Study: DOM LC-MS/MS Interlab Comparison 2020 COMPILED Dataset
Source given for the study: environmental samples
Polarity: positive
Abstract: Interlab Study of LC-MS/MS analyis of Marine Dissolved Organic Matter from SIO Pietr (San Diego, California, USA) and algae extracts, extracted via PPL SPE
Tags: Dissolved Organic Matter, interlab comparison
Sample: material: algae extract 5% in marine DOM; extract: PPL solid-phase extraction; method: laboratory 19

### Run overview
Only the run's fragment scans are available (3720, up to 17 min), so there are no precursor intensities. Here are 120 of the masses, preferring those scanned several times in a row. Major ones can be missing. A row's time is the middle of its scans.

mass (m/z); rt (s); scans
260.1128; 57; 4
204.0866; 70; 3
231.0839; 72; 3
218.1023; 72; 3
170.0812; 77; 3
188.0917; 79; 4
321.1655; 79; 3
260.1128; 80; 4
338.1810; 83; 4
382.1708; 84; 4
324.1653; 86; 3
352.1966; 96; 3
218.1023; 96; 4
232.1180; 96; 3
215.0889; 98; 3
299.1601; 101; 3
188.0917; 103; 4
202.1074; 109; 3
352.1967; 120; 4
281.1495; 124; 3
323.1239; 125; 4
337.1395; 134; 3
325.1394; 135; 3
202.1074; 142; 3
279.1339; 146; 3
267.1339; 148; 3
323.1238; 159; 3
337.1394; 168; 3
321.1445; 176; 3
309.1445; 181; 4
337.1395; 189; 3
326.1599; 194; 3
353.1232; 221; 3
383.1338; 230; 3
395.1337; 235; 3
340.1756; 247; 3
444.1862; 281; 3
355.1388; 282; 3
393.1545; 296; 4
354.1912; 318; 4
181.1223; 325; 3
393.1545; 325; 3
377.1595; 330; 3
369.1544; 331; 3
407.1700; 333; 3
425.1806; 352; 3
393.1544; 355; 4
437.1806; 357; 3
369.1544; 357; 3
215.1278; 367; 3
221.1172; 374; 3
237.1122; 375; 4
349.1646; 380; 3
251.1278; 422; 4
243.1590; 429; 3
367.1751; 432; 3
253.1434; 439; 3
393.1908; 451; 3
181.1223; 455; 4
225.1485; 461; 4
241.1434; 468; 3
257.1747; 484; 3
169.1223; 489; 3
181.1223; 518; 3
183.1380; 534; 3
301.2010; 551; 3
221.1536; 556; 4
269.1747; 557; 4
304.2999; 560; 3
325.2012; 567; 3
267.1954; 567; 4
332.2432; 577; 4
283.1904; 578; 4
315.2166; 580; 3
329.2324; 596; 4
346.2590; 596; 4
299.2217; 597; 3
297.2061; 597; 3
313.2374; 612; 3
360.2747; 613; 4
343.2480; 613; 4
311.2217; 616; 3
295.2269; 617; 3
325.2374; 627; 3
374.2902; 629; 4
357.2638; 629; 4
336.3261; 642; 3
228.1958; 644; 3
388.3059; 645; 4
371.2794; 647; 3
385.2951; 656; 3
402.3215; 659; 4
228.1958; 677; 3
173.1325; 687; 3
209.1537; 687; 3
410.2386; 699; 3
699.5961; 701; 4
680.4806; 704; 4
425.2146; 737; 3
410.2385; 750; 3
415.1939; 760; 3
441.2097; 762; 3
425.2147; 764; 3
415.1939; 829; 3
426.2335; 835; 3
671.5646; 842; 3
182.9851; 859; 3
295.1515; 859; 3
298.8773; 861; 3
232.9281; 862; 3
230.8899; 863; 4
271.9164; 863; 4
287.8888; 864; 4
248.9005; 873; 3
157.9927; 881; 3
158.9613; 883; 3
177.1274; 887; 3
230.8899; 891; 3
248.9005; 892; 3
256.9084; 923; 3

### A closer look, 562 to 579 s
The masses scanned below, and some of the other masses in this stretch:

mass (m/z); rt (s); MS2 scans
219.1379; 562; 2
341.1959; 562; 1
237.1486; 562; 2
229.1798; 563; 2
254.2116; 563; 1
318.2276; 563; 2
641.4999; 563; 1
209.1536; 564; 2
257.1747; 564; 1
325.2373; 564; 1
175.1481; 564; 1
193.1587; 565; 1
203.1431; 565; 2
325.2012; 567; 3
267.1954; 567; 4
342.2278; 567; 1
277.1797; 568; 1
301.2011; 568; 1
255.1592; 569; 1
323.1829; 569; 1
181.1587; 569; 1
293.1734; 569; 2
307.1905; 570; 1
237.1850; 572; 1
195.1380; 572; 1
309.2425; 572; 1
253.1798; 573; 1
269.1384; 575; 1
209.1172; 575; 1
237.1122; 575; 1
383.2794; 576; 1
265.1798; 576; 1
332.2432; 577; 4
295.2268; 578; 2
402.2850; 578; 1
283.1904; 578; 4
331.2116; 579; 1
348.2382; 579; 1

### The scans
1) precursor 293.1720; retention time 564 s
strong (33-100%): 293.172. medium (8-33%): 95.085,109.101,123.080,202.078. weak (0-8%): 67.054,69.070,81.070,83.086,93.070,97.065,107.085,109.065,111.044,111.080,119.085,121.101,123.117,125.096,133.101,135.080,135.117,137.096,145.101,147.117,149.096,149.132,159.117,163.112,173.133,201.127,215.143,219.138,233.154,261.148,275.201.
Peaks explained: 109.101 C8H13+, 107.085 C8H11+, 95.085 C7H11+. Likely formula C15H26O4 ([M+Na]+, ion C15H26NaO4+). (p = 0.79)

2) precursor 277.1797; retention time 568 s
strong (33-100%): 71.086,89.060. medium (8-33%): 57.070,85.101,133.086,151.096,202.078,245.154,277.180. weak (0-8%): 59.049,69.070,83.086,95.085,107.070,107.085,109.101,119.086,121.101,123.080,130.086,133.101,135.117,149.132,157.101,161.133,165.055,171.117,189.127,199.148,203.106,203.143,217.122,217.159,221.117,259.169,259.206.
Assigned ions: 85.101 C6H13+, 71.086 C5H11+. Likely formula C17H24O3 ([M+H]+, ion C17H25O3+). (p = 0.84)

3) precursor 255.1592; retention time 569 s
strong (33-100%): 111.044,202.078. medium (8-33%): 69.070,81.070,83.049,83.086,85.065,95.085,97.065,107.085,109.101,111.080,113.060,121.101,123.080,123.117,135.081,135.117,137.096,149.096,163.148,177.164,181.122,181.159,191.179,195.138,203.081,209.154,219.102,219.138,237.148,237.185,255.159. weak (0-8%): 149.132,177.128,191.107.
Losses from the precursor: H2O to 237.148, CH2O2 to 209.154, C2H2O3 to 181.159, C6H10O4 to 109.101. Likely formula C14H22O4 ([M+H]+, ion C14H23O4+). (p = 0.87)

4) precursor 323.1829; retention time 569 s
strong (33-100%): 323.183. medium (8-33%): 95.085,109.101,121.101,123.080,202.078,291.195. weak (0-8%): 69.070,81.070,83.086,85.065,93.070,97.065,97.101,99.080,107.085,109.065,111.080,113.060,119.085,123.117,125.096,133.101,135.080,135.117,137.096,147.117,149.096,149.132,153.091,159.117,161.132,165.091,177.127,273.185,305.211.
The ion is C16H28NaO5+. Another ion of the same compound would help confirm this. (p = 0.93)

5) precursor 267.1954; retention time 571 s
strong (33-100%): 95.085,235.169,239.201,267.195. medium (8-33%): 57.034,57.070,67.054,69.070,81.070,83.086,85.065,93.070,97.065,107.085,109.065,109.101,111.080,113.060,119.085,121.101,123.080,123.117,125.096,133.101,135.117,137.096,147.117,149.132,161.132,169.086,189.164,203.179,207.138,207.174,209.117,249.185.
Fragments: 239.201 C15H27O2+, 235.169 C15H23O2+, 109.101 C8H13+, 95.085 C7H11+. The ion is C16H27O3+. (p = 1.00)

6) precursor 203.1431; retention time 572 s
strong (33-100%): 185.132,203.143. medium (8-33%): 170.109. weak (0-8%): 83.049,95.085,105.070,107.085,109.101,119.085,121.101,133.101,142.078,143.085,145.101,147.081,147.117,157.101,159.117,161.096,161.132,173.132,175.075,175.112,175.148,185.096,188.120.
Fragments: 185.132 C14H17+, 161.132 C12H17+, 157.101 C12H13+. The ion is C14H19O+. (p = 1.00)

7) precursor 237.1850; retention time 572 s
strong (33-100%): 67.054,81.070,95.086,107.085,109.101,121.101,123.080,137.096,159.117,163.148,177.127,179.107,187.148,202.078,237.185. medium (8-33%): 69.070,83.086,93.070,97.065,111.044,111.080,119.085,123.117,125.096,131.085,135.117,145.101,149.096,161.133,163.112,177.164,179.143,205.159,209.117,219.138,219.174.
Fragments: 95.086 C7H11+, 81.070 C6H9+, 67.054 C5H7+. The ion is C15H25O2+. (p = 1.00)

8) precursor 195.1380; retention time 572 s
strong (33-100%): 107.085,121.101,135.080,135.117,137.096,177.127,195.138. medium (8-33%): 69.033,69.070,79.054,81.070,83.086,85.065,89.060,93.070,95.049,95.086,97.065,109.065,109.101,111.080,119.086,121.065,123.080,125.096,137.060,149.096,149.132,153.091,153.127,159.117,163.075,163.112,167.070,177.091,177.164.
Fragments: 137.096 C9H13O+, 135.117 C10H15+, 135.080 C9H11O+. The ion is C12H19O2+. (p = 1.00)

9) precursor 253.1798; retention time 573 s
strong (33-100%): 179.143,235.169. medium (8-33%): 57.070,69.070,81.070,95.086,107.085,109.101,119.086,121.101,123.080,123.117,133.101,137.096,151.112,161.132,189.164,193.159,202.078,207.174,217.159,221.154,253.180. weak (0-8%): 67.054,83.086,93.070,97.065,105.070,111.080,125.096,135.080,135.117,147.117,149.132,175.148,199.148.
The ion is C15H25O3+. (p = 1.00)

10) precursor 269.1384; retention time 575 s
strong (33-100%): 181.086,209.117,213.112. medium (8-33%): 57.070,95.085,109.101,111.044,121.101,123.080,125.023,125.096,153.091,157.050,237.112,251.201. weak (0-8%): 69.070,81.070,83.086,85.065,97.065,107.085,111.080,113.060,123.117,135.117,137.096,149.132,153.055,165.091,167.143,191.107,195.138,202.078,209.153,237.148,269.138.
Likely formula C14H20O5 ([M+H]+, ion C14H21O5+). (p = 0.92)

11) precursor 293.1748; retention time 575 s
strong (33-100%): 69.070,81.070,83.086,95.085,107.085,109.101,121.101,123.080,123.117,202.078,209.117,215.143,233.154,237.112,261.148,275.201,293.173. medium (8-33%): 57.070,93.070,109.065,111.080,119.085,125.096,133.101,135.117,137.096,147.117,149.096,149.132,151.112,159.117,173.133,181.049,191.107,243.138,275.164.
Peaks explained: 237.112 C13H17O4+, 209.117 C12H17O3+, 109.101 C8H13+, 107.085 C8H11+, 95.085 C7H11+, 81.070 C6H9+. The ion is C17H25O4+. (p = 0.99)

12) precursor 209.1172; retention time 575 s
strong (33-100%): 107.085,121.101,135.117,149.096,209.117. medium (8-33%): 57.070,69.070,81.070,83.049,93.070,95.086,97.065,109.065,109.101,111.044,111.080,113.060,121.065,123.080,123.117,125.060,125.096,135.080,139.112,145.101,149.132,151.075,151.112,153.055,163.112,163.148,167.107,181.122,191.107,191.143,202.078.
Peaks explained: 149.096 C10H13O+, 135.117 C10H15+, 107.085 C8H11+. The ion is C12H17O3+. (p = 1.00)

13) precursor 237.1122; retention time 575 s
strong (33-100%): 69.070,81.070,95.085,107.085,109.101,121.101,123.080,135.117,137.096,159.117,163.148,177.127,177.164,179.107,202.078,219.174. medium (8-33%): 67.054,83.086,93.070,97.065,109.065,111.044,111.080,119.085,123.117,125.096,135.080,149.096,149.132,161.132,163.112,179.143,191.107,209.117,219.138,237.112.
Fragments: 179.107 C11H15O2+, 137.096 C9H13O+, 109.101 C8H13+. The ion is C13H17O4+. (p = 0.99)

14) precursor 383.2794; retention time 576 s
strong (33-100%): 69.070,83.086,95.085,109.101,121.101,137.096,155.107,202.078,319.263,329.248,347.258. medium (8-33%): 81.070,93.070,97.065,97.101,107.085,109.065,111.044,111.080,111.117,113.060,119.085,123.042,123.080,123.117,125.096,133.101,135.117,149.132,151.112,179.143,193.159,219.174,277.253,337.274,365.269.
Assigned ions: 347.258 C22H35O3+, 329.248 C22H33O2+, 137.096 C9H13O+, 109.101 C8H13+, 95.085 C7H11+, 69.070 C5H9+. Likely formula C22H38O5 ([M+H]+, ion C22H39O5+). (p = 0.88)

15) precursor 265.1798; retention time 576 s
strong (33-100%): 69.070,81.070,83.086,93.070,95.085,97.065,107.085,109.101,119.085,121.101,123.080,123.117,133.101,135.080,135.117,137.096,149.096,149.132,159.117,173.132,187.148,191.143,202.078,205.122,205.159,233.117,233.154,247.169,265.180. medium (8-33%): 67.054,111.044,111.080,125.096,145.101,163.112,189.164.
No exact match. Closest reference: Walleminone, C=C1CC(O)C(O)C(C)C(=O)CC2C1CC2(C)C ([M+H]+ 253.1798), shifted by +12.0000 (+C). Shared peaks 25, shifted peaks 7. Likely C16H24O3, observed as [M+H]+. Treat the relationship as a lead only.

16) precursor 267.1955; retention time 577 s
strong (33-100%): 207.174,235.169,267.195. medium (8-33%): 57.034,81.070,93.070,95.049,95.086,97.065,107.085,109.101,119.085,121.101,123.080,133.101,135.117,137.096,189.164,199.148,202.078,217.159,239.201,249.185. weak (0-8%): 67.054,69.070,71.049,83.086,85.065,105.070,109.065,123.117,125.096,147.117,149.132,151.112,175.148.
Fragment formulas: 249.185 C16H25O2+, 235.169 C15H23O2+, 217.159 C15H21O+, 207.174 C14H23O+, 189.164 C14H21+, 81.070 C6H9+. The ion is C16H27O3+. (p = 1.00)

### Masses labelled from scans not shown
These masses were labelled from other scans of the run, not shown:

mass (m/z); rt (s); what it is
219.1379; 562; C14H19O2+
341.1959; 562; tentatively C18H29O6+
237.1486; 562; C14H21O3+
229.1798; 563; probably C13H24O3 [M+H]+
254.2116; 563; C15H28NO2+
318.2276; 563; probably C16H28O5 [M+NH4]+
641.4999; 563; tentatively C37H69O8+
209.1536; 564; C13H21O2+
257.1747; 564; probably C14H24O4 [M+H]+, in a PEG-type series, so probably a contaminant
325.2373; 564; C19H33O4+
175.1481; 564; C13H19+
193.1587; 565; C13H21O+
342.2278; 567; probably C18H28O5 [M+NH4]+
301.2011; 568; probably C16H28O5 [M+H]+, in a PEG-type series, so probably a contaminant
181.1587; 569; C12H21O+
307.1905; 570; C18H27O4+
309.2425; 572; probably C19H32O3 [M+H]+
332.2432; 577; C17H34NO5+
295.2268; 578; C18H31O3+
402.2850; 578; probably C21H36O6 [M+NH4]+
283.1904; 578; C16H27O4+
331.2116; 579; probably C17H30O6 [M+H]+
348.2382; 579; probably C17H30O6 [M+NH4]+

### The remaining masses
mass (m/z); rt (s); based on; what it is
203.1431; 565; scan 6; C14H19O+
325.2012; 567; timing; probably [M+H]+ of the molecule that gives 342.2278 (C18H28O5)
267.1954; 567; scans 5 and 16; C16H27O3+
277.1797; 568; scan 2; probably C17H24O3 [M+H]+
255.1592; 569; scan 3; probably C14H22O4 [M+H]+
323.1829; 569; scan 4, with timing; probably [M+Na]+ of the molecule that gives 301.2011 (C16H28O5), in a PEG-type series, so probably a contaminant
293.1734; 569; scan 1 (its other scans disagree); probably C15H26O4 [M+Na]+
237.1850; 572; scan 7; C15H25O2+
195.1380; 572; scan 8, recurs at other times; C12H19O2+ (perhaps background, or a peak's tail)
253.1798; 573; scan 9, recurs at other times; C15H25O3+ (perhaps background, or a peak's tail)
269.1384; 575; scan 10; probably C14H20O5 [M+H]+
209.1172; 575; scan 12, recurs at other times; C12H17O3+ (perhaps background, or a peak's tail)
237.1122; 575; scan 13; C13H17O4+
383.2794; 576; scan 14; probably C22H38O5 [M+H]+
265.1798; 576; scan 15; probably C16H24O3 [M+H]+

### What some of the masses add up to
- At 567 s, 2 masses probably come from one molecule, C18H28O5: 342.2278 [M+NH4]+ and 325.2012 [M+H]+.
- At 568 s, 2 masses probably come from one molecule, C16H28O5, in a PEG-type series, so probably a contaminant: 301.2011 [M+H]+ and 323.1829 [M+Na]+.